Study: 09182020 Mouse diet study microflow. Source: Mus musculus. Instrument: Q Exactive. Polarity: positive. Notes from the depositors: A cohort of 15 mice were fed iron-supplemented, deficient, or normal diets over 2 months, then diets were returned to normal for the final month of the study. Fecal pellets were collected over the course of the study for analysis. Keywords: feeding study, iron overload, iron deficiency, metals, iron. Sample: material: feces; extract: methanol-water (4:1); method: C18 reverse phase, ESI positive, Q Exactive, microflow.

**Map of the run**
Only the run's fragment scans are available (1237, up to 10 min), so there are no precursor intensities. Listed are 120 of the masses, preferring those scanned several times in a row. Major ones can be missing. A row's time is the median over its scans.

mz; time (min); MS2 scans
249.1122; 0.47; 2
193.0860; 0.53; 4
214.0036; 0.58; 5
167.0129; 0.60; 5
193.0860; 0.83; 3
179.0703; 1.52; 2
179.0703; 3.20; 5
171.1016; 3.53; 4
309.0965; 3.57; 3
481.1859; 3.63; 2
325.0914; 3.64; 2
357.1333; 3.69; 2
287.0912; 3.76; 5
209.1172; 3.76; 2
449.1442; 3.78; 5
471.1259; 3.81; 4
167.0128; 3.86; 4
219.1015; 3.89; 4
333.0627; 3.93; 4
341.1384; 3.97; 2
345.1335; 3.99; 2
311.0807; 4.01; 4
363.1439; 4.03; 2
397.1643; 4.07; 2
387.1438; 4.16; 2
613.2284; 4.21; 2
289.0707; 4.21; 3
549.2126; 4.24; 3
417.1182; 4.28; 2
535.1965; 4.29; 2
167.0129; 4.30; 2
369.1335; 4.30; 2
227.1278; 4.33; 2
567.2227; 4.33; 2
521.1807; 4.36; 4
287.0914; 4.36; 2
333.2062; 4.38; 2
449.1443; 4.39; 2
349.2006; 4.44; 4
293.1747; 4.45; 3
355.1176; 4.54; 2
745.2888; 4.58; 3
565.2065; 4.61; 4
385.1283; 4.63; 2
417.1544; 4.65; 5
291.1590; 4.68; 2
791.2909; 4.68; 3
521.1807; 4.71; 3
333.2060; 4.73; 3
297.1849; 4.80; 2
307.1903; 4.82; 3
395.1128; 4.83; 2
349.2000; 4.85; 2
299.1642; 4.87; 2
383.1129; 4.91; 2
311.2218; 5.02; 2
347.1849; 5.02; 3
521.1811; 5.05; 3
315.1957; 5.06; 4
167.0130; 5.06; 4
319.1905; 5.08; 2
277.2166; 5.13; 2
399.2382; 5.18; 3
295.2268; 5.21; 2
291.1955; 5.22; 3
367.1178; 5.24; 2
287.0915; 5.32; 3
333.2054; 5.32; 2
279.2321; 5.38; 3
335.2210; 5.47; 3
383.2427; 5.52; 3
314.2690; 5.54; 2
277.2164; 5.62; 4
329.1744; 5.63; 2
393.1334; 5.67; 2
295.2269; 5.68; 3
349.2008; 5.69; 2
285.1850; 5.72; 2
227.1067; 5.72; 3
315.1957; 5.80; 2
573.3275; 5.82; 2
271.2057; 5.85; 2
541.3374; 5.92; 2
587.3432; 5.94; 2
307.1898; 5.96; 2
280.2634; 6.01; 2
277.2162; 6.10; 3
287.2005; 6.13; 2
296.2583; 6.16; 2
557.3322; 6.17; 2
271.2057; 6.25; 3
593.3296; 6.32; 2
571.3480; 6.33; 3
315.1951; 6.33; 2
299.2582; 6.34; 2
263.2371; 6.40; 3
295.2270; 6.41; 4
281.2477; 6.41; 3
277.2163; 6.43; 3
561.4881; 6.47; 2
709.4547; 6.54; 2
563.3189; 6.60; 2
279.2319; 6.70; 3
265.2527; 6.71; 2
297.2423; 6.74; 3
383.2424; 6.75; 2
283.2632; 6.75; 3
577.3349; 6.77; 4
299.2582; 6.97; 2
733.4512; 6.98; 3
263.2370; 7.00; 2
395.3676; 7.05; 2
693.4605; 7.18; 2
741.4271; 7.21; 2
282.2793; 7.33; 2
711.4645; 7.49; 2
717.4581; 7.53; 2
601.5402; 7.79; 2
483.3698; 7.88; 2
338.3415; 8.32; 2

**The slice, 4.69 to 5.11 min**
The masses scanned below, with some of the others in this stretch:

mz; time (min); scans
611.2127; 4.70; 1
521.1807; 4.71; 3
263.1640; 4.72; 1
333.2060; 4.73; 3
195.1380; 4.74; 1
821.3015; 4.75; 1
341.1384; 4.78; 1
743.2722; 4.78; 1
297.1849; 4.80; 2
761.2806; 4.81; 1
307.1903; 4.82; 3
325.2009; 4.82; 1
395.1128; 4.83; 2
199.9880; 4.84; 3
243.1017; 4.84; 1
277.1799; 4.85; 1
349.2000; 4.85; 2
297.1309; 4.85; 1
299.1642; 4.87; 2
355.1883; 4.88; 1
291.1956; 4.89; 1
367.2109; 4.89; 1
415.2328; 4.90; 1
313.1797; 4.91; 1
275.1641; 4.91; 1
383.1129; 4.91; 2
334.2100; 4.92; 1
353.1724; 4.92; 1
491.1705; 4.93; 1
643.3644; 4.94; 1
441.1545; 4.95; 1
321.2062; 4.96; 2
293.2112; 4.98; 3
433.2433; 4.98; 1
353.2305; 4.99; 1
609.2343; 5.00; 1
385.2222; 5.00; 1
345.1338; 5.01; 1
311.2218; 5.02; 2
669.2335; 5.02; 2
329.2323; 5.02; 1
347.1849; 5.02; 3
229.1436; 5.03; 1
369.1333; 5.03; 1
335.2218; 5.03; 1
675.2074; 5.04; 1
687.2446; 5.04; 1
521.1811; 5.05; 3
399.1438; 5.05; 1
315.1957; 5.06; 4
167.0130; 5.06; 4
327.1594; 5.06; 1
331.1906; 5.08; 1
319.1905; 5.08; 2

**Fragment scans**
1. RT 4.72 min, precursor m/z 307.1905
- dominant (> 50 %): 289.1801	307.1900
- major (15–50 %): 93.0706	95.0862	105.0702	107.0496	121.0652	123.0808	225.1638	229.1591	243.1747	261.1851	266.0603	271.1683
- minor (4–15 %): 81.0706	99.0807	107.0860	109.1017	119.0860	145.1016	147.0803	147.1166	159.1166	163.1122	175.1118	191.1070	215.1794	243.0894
Composition C18H27O4+; not identified further. (p = 1.00).
Peak assignments:
81.0706 C6H9+
93.0706 C7H9+
95.0862 C7H11+
99.0807 C6H11O+
105.0702 C8H9+
107.0496 C7H7O+
107.0860 C8H11+
109.1017 C8H13+
119.0860 C9H11+
121.0652 C8H9O+
123.0808 C8H11O+
145.1016 C11H13+
147.0803 C10H11O+
147.1166 C11H15+
159.1166 C12H15+
163.1122 C11H15O+
175.1118 C12H15O+
191.1070 C12H15O2+
215.1794 C16H23+ (C2H4O4 lost)
225.1638 C17H21+
229.1591 C16H21O+ (C2H6O3 lost)
243.1747 C17H23O+ (CH2O2 + H2O lost)
261.1851 C17H25O2+ (CH2O2 lost)
289.1801 C18H25O3+ (H2O lost)
307.1900 C18H27O4+ (precursor)

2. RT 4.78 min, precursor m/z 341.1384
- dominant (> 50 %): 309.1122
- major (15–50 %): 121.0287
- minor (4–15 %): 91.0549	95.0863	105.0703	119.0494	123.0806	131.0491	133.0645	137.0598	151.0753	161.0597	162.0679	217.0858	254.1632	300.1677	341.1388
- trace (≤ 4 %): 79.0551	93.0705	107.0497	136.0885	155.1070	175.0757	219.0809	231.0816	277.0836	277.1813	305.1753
Composition C20H21O5+; not identified further. (p = 0.99).
Peak assignments:
91.0549 C7H7+
95.0863 C7H11+
105.0703 C8H9+
119.0494 C8H7O+
121.0287 C7H5O2+
123.0806 C8H11O+
131.0491 C9H7O+
133.0645 C9H9O+
137.0598 C8H9O2+
151.0753 C9H11O2+
161.0597 C10H9O2+
217.0858 C13H13O3+
309.1122 C19H17O4+ (CH4O lost)
341.1388 C20H21O5+ (precursor)

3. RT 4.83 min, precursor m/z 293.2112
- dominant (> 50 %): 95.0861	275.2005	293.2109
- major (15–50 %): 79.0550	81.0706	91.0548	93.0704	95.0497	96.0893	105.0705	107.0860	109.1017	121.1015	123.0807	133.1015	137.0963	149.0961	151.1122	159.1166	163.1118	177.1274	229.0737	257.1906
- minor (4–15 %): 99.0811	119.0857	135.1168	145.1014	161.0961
Composition C18H29O3+; not identified further. (p = 1.00). Class: Fatty Acyls.
Peak assignments:
79.0550 C6H7+
81.0706 C6H9+
91.0548 C7H7+
93.0704 C7H9+
95.0497 C6H7O+
95.0861 C7H11+
99.0811 C6H11O+
105.0705 C8H9+
107.0860 C8H11+
109.1017 C8H13+
119.0857 C9H11+
123.0807 C8H11O+
133.1015 C10H13+
135.1168 C10H15+
137.0963 C9H13O+
145.1014 C11H13+
149.0961 C10H13O+
151.1122 C10H15O+
159.1166 C12H15+
161.0961 C11H13O+
163.1118 C11H15O+
177.1274 C12H17O+
257.1906 C18H25O+ (2 H2O lost)
275.2005 C18H27O2+ (H2O lost)
293.2109 C18H29O3+ (precursor)

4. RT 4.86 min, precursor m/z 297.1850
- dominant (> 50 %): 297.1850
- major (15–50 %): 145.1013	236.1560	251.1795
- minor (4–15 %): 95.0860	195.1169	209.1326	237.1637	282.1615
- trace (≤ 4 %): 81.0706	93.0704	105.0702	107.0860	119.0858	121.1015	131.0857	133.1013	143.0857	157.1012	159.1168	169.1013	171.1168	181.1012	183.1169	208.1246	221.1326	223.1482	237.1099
Composition C20H25O2+; not identified further. (p = 1.00).
Peak assignments:
93.0704 C7H9+
95.0860 C7H11+
107.0860 C8H11+
119.0858 C9H11+
131.0857 C10H11+
133.1013 C10H13+
145.1013 C11H13+
157.1012 C12H13+
169.1013 C13H13+
181.1012 C14H13+
183.1169 C14H15+
195.1169 C15H15+
209.1326 C16H17+ (C4H8O2 lost)
223.1482 C17H19+ (C3H6O2 lost)
236.1560 C18H20+•
237.1637 C18H21+ (C2H4O2 lost)
251.1795 C19H23+ (CH2O2 lost)
282.1615 C19H22O2+•
297.1850 C20H25O2+ (precursor)

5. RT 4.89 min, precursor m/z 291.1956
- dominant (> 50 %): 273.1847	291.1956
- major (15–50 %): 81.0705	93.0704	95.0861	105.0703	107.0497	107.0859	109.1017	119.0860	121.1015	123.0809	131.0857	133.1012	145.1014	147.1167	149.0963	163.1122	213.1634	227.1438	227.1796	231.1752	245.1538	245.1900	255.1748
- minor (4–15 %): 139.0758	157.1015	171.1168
Composition C18H27O3+; not identified further. (p = 0.99).
Peak assignments:
81.0705 C6H9+
93.0704 C7H9+
95.0861 C7H11+
105.0703 C8H9+
107.0497 C7H7O+
107.0859 C8H11+
109.1017 C8H13+
119.0860 C9H11+
123.0809 C8H11O+
131.0857 C10H11+
133.1012 C10H13+
139.0758 C8H11O2+
145.1014 C11H13+
147.1167 C11H15+
149.0963 C10H13O+
157.1015 C12H13+
163.1122 C11H15O+
171.1168 C13H15+
213.1634 C16H21+ (C2H6O3 lost)
227.1438 C16H19O+
227.1796 C17H23+ (CH2O2 + H2O lost)
231.1752 C16H23O+ (C2H4O2 lost)
245.1538 C16H21O2+ (C2H6O lost)
245.1900 C17H25O+ (CH2O2 lost)
255.1748 C18H23O+ (2 H2O lost)
273.1847 C18H25O2+ (H2O lost)
291.1956 C18H27O3+ (precursor)

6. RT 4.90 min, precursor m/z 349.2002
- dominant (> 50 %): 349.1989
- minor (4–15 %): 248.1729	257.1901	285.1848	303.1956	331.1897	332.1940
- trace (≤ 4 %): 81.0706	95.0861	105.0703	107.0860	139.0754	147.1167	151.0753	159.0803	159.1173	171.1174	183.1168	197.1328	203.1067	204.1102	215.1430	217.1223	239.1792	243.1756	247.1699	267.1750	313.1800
Losses from the precursor: H2O to 331.1897, 2 H2O to 313.1800, CH2O2 to 303.1956, CH2O2 + H2O to 285.1848. Fragments with one fitting formula: 171.1174 C13H15+, 159.1173 C12H15+, 159.0803 C11H11O+, 147.1167 C11H15+, 107.0860 C8H11+, 105.0703 C8H9+, 95.0861 C7H11+.

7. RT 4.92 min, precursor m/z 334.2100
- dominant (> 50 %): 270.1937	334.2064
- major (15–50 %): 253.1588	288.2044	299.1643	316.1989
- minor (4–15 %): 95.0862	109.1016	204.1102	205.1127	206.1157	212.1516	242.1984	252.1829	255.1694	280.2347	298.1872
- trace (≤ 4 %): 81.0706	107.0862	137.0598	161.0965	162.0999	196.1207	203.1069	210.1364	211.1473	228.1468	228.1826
Losses from the precursor: H2O to 316.1989, CH2O2 to 288.2044, CH2O2 + H2O to 270.1937. Fragments with one fitting formula: 109.1016 C8H13+.

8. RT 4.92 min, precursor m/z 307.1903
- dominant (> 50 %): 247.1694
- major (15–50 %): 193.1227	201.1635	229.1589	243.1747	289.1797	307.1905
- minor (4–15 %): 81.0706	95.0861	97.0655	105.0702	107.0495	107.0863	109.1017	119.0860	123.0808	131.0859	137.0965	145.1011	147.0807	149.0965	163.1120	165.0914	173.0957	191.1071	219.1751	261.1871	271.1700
Composition C18H27O4+; not identified further. This scan alone may not settle the call. (p = 0.98).
Peak assignments:
81.0706 C6H9+
95.0861 C7H11+
97.0655 C6H9O+
105.0702 C8H9+
107.0495 C7H7O+
107.0863 C8H11+
109.1017 C8H13+
119.0860 C9H11+
123.0808 C8H11O+
131.0859 C10H11+
137.0965 C9H13O+
145.1011 C11H13+
147.0807 C10H11O+
149.0965 C10H13O+
163.1120 C11H15O+
165.0914 C10H13O2+
173.0957 C12H13O+
191.1071 C12H15O2+
193.1227 C12H17O2+
201.1635 C15H21+
219.1751 C15H23O+ (C3H4O3 lost)
229.1589 C16H21O+ (C2H6O3 lost)
243.1747 C17H23O+ (CH2O2 + H2O lost)
247.1694 C16H23O2+ (C2H4O2 lost)
271.1700 C18H23O2+ (2 H2O lost)
289.1797 C18H25O3+ (H2O lost)
307.1905 C18H27O4+ (precursor)

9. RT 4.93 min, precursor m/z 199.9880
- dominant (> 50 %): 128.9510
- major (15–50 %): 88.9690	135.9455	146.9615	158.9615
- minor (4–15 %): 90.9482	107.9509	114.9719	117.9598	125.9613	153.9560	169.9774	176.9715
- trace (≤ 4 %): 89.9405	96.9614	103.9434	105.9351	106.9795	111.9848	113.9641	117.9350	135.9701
Likely inorganic or metal-containing ion. (p = 0.80)

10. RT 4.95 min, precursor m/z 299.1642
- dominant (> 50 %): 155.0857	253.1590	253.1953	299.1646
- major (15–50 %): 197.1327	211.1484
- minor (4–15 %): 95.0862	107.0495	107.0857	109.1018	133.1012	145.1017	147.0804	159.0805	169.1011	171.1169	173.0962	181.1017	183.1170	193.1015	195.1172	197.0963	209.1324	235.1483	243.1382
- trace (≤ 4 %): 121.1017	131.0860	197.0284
Composition C19H23O3+; not identified further. (p = 1.00).
Peak assignments:
95.0862 C7H11+
107.0495 C7H7O+
107.0857 C8H11+
109.1018 C8H13+
133.1012 C10H13+
145.1017 C11H13+
147.0804 C10H11O+
155.0857 C12H11+
159.0805 C11H11O+
169.1011 C13H13+
171.1169 C13H15+
173.0962 C12H13O+
181.1017 C14H13+
183.1170 C14H15+
193.1015 C15H13+
195.1172 C15H15+
197.0963 C14H13O+
197.1327 C15H17+
209.1324 C16H17+ (C3H6O3 lost)
211.1484 C16H19+ (C3H4O3 lost)
235.1483 C18H19+ (CH2O2 + H2O lost)
243.1382 C16H19O2+ (C3H4O lost)
253.1590 C18H21O+ (CH2O2 lost)
299.1646 C19H23O3+ (precursor)
Chance of each structure for C19H22O3 [M+H]+:
CC(=O)c1ccc2c(c1)C1C(=O)OCC3(C)CCCC2(C)C13 (0.07)
CC(C)c1ccc2c(c1)C(=O)CC1C3(C)CCCC21OC3=O (0.04)
none of these (0.89)

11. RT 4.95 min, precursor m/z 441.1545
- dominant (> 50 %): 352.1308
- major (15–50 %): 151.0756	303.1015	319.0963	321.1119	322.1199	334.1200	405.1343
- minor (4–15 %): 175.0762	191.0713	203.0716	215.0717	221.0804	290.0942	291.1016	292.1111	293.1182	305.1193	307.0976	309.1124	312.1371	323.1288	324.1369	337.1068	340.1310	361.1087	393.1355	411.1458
Ion formula probably C24H25O8+. (p = 0.56).
Peak assignments:
151.0756 C9H11O2+
175.0762 C11H11O2+
191.0713 C11H11O3+
203.0716 C12H11O3+
215.0717 C13H11O3+
221.0804 C12H13O4+
291.1016 C19H15O3+
293.1182 C19H17O3+
303.1015 C20H15O3+
307.0976 C19H15O4+
309.1124 C19H17O4+
319.0963 C20H15O4+
321.1119 C20H17O4+
322.1199 C20H18O4+•
323.1288 C20H19O4+
334.1200 C21H18O4+•
337.1068 C20H17O5+
340.1310 C20H20O5+•
352.1308 C21H20O5+•
361.1087 C22H17O5+
405.1343 C24H21O6+ (2 H2O lost)
411.1458 C23H23O7+ (CH2O lost)

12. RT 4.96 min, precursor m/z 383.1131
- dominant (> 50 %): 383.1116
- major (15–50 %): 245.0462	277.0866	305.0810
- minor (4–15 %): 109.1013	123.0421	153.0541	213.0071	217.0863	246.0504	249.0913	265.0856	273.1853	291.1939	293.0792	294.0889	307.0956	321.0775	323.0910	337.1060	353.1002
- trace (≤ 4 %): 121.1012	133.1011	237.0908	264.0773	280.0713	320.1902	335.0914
Composition C21H19O7+; not identified further. This scan alone may not settle the call. (p = 0.96).
Peak assignments:
133.1011 C10H13+
153.0541 C8H9O3+
217.0863 C13H13O3+
237.0908 C16H13O2+
249.0913 C17H13O2+
265.0856 C17H13O3+
277.0866 C18H13O3+
305.0810 C19H13O4+ (C2H6O3 lost)
335.0914 C20H15O5+ (CH4O2 lost)
383.1116 C21H19O7+ (precursor)

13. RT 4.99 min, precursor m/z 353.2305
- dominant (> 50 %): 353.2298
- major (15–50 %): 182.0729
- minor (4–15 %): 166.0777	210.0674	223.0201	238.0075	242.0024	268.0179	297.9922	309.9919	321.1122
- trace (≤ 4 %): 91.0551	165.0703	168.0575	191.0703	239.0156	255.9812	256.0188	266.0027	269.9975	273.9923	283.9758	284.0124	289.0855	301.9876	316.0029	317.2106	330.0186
No annotation.

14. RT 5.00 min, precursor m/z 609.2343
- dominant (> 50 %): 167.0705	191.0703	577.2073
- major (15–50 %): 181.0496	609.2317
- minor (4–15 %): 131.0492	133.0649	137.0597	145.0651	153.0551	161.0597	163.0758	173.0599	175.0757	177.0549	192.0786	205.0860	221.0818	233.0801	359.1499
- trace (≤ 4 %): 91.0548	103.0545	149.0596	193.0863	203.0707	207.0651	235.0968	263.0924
Ion formula probably C33H37O11+. (p = 0.51).
Peak assignments:
131.0492 C9H7O+
133.0649 C9H9O+
137.0597 C8H9O2+
145.0651 C10H9O+
153.0551 C8H9O3+
161.0597 C10H9O2+
163.0758 C10H11O2+
167.0705 C9H11O3+
173.0599 C11H9O2+
175.0757 C11H11O2+
177.0549 C10H9O3+
181.0496 C9H9O4+
191.0703 C11H11O3+
205.0860 C12H13O3+
221.0818 C12H13O4+
359.1499 C20H23O6+
577.2073 C32H33O10+ (CH4O lost)
609.2317 C33H37O11+ (precursor)

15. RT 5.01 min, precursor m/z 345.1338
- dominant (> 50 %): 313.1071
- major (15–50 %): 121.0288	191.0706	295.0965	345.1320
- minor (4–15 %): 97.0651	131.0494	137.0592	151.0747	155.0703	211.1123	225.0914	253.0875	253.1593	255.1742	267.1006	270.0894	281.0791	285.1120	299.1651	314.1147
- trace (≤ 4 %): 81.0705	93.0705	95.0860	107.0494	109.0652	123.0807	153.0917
Composition C19H21O6+; not identified further. (p = 0.99).
Peak assignments:
97.0651 C6H9O+
121.0288 C7H5O2+
131.0494 C9H7O+
137.0592 C8H9O2+
151.0747 C9H11O2+
155.0703 C8H11O3+
191.0706 C11H11O3+
211.1123 C15H15O+
225.0914 C15H13O2+
285.1120 C17H17O4+ (C2H4O2 lost)
295.0965 C18H15O4+
313.1071 C18H17O5+ (CH4O lost)
345.1320 C19H21O6+ (precursor)

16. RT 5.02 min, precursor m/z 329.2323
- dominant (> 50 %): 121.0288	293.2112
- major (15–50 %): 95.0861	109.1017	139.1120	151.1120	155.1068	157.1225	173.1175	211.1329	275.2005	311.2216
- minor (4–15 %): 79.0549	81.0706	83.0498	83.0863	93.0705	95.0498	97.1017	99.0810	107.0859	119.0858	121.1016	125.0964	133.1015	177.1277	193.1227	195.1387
Likely formula C18H32O5 ([M+H]+, ion C18H33O5+). (p = 0.81).
Peak assignments:
79.0549 C6H7+
81.0706 C6H9+
83.0498 C5H7O+
83.0863 C6H11+
93.0705 C7H9+
95.0498 C6H7O+
95.0861 C7H11+
97.1017 C7H13+
99.0810 C6H11O+
107.0859 C8H11+
109.1017 C8H13+
119.0858 C9H11+
121.0288 C7H5O2+
125.0964 C8H13O+
133.1015 C10H13+
139.1120 C9H15O+
151.1120 C10H15O+
155.1068 C9H15O2+
157.1225 C9H17O2+
173.1175 C9H17O3+
177.1277 C12H17O+
195.1387 C12H19O2+
211.1329 C12H19O3+
275.2005 C18H27O2+ (3 H2O lost)
293.2112 C18H29O3+ (2 H2O lost)
311.2216 C18H31O4+ (H2O lost)

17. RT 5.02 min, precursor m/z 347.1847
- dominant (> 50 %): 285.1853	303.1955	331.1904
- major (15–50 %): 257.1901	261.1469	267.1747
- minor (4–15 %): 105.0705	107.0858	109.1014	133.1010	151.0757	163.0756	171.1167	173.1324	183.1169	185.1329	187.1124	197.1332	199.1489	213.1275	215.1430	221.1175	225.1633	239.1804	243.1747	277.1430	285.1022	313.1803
Ion formula probably C20H27O5+. (p = 0.80).
Peak assignments:
105.0705 C8H9+
107.0858 C8H11+
109.1014 C8H13+
133.1010 C10H13+
151.0757 C9H11O2+
163.0756 C10H11O2+
171.1167 C13H15+
173.1324 C13H17+
183.1169 C14H15+
185.1329 C14H17+
187.1124 C13H15O+
197.1332 C15H17+
199.1489 C15H19+
213.1275 C15H17O+
215.1430 C15H19O+
221.1175 C13H17O3+
239.1804 C18H23+
243.1747 C17H23O+
257.1901 C18H25O+ (C2H2O4 lost)
267.1747 C19H23O+ (CH4O4 lost)
285.1853 C19H25O2+ (CH2O3 lost)
303.1955 C19H27O3+ (CO2 lost)

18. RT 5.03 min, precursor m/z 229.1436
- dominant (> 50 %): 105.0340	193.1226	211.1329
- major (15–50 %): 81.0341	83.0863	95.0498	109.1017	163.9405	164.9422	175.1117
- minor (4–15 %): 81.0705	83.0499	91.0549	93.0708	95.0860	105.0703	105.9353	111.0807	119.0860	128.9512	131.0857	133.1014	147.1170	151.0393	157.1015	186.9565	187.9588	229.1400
Likely formula C12H20O4 ([M+H]+, ion C12H21O4+). (p = 1.00).
Peak assignments:
81.0341 C5H5O+
81.0705 C6H9+
83.0499 C5H7O+
83.0863 C6H11+
91.0549 C7H7+
93.0708 C7H9+
95.0498 C6H7O+
95.0860 C7H11+
105.0340 C7H5O+
105.0703 C8H9+
109.1017 C8H13+
111.0807 C7H11O+
119.0860 C9H11+
131.0857 C10H11+
133.1014 C10H13+
147.1170 C11H15+
157.1015 C12H13+
175.1117 C12H15O+ (3 H2O lost)
193.1226 C12H17O2+ (2 H2O lost)
211.1329 C12H19O3+ (H2O lost)

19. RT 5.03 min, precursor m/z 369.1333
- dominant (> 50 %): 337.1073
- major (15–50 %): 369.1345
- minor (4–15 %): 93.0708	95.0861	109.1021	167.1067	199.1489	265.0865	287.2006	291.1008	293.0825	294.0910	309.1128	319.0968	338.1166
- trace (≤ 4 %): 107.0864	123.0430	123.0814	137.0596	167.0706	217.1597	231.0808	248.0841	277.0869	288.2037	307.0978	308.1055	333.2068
Composition C21H21O6+; not identified further. (p = 1.00).
Peak assignments:
93.0708 C7H9+
95.0861 C7H11+
109.1021 C8H13+
167.1067 C10H15O2+
265.0865 C17H13O3+
293.0825 C18H13O4+ (C3H8O2 lost)
309.1128 C19H17O4+ (C2H4O2 lost)
319.0968 C20H15O4+
337.1073 C20H17O5+ (CH4O lost)
369.1345 C21H21O6+ (precursor)

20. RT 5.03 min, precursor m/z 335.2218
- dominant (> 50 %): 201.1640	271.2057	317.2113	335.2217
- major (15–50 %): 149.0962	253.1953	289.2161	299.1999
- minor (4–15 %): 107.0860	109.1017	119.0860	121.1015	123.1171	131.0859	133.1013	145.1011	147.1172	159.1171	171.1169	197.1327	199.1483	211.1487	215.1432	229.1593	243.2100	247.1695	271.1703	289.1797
Likely formula C20H30O4 ([M+H]+, ion C20H31O4+). (p = 0.95). Class: Prenol lipids.
Peak assignments:
107.0860 C8H11+
109.1017 C8H13+
119.0860 C9H11+
123.1171 C9H15+
131.0859 C10H11+
133.1013 C10H13+
145.1011 C11H13+
147.1172 C11H15+
149.0962 C10H13O+
159.1171 C12H15+
171.1169 C13H15+
199.1483 C15H19+
201.1640 C15H21+
215.1432 C15H19O+
229.1593 C16H21O+
247.1695 C16H23O2+ (C4H8O2 lost)
253.1953 C19H25+
271.1703 C18H23O2+
271.2057 C19H27O+ (CH2O2 + H2O lost)
289.1797 C18H25O3+ (C2H6O lost)
289.2161 C19H29O2+ (CH2O2 lost)
317.2113 C20H29O3+ (H2O lost)
335.2217 C20H31O4+ (precursor)
Chance of each structure for C20H30O4 [M+H]+:
C=CC1(C)CC(O)C2(CCC3C(C)(C(=O)O)CCCC3(C)C2=O)C1 (0.09)
8alpha-8-Hydroxy-12-oxo-13-abieten-18-oic acid, CC(C)C1=CC2(O)CCC3C(C)(C(=O)O)CCCC3(C)C2CC1=O (0.07)
none of these (0.84)

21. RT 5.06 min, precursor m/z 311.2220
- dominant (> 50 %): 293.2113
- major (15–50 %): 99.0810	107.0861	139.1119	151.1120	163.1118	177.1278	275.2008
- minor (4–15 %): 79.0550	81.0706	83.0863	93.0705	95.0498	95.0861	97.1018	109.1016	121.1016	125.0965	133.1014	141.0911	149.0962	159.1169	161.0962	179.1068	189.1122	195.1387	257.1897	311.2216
Comes out with scan 16, and the two masses fit one molecule, C18H32O5, as [M+H]+ there and [M+H-H2O]+ here. That would make the ion C18H31O4+.
Peak assignments:
79.0550 C6H7+
81.0706 C6H9+
83.0863 C6H11+
93.0705 C7H9+
95.0498 C6H7O+
95.0861 C7H11+
97.1018 C7H13+
99.0810 C6H11O+
107.0861 C8H11+
109.1016 C8H13+
125.0965 C8H13O+
133.1014 C10H13+
139.1119 C9H15O+
141.0911 C8H13O2+
149.0962 C10H13O+
151.1120 C10H15O+
159.1169 C12H15+
161.0962 C11H13O+
163.1118 C11H15O+
177.1278 C12H17O+
179.1068 C11H15O2+
189.1122 C9H17O4+
195.1387 C12H19O2+
257.1897 C18H25O+ (3 H2O lost)
275.2008 C18H27O2+ (2 H2O lost)
293.2113 C18H29O3+ (H2O lost)
311.2216 C18H31O4+ (precursor)

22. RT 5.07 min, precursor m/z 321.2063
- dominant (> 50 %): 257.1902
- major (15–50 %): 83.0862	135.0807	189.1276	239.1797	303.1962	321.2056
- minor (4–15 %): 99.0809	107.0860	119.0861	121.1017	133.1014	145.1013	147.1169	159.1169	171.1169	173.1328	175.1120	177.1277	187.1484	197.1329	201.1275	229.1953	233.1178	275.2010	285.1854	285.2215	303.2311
Likely formula C19H28O4 ([M+H]+, ion C19H29O4+). (p = 0.97).
Peak assignments:
83.0862 C6H11+
99.0809 C6H11O+
107.0860 C8H11+
119.0861 C9H11+
133.1014 C10H13+
135.0807 C9H11O+
145.1013 C11H13+
147.1169 C11H15+
159.1169 C12H15+
171.1169 C13H15+
173.1328 C13H17+
175.1120 C12H15O+
177.1277 C12H17O+
187.1484 C14H19+
189.1276 C13H17O+
201.1275 C14H17O+
229.1953 C17H25+ (C2H4O4 lost)
233.1178 C14H17O3+ (C5H12O lost)
239.1797 C18H23+
257.1902 C18H25O+ (CH2O2 + H2O lost)
275.2010 C18H27O2+ (CH2O2 lost)
285.1854 C19H25O2+ (2 H2O lost)
303.1962 C19H27O3+ (H2O lost)
321.2056 C19H29O4+ (precursor)
Chance of each structure for C19H28O4 [M+H]+:
CC1(C(=O)O)CCCC2(C)C1CC(=O)C13CC(O)C(CCC12)C3 (0.06)
CC1(C(=O)O)CCCC2(C)C3CC4(O)CCC3(CCC12)CC4=O (0.04)
CC1(C(=O)O)CCCC2(C)C3CCC4(O)CC3(CCC12)CC4=O (0.03)
none of these (0.87)

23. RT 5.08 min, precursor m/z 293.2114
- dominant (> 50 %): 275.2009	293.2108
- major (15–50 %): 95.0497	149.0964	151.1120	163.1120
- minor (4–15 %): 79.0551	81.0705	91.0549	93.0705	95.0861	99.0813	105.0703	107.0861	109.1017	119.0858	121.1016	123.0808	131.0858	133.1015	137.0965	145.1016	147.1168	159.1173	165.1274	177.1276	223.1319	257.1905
Composition C18H29O3+; not identified further. (p = 1.00).
Peak assignments:
79.0551 C6H7+
81.0705 C6H9+
91.0549 C7H7+
93.0705 C7H9+
95.0497 C6H7O+
95.0861 C7H11+
99.0813 C6H11O+
105.0703 C8H9+
107.0861 C8H11+
109.1017 C8H13+
119.0858 C9H11+
123.0808 C8H11O+
131.0858 C10H11+
133.1015 C10H13+
137.0965 C9H13O+
145.1016 C11H13+
147.1168 C11H15+
149.0964 C10H13O+
151.1120 C10H15O+
159.1173 C12H15+
163.1120 C11H15O+
165.1274 C11H17O+
177.1276 C12H17O+
257.1905 C18H25O+ (2 H2O lost)
275.2009 C18H27O2+ (H2O lost)
293.2108 C18H29O3+ (precursor)

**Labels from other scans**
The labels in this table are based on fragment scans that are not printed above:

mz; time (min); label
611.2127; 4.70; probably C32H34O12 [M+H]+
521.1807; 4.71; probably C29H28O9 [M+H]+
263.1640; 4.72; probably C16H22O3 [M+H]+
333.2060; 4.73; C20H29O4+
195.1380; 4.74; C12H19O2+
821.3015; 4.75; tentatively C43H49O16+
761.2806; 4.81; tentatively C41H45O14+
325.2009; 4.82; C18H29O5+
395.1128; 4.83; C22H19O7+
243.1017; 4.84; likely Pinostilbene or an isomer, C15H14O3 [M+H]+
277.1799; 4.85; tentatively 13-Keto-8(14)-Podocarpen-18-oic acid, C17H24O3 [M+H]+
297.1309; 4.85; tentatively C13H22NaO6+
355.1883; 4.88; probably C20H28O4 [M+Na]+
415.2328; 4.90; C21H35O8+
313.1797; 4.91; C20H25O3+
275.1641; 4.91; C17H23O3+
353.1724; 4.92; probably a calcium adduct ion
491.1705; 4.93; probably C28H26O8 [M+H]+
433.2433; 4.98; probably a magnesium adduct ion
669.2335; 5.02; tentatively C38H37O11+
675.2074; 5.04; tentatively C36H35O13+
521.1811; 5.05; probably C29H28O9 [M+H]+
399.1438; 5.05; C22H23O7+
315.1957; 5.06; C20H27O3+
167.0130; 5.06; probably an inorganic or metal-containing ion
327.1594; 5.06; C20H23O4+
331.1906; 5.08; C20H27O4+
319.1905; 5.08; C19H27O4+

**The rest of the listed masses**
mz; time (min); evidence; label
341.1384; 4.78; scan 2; C20H21O5+
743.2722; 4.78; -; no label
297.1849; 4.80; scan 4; C20H25O2+
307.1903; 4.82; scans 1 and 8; C18H27O4+
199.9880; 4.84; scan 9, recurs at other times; probably an inorganic or metal-containing ion (perhaps background, or a peak's tail)
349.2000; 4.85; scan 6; no label
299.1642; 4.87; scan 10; C19H23O3+
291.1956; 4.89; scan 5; C18H27O3+
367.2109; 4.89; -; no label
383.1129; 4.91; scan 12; probably C21H19O7+
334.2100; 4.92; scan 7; no label
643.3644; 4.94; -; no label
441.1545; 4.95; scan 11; tentatively C24H25O8+
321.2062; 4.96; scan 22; probably C19H28O4 [M+H]+
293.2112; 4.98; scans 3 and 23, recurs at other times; C18H29O3+ (perhaps background, or a peak's tail)
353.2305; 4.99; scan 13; no label
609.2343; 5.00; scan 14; tentatively C33H37O11+
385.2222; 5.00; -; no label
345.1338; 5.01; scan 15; C19H21O6+
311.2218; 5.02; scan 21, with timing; probably [M+H-H2O]+ of the molecule that gives 329.2323 (C18H32O5)
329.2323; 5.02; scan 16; probably C18H32O5 [M+H]+
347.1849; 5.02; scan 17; tentatively C20H27O5+
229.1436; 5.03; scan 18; probably C12H20O4 [M+H]+
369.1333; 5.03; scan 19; C21H21O6+
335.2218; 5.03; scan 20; probably C20H30O4 [M+H]+
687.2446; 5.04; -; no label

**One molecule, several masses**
- At 5.02 min, 2 masses probably come from one molecule, C18H32O5: 329.2323 [M+H]+ and 311.2218 [M+H-H2O]+.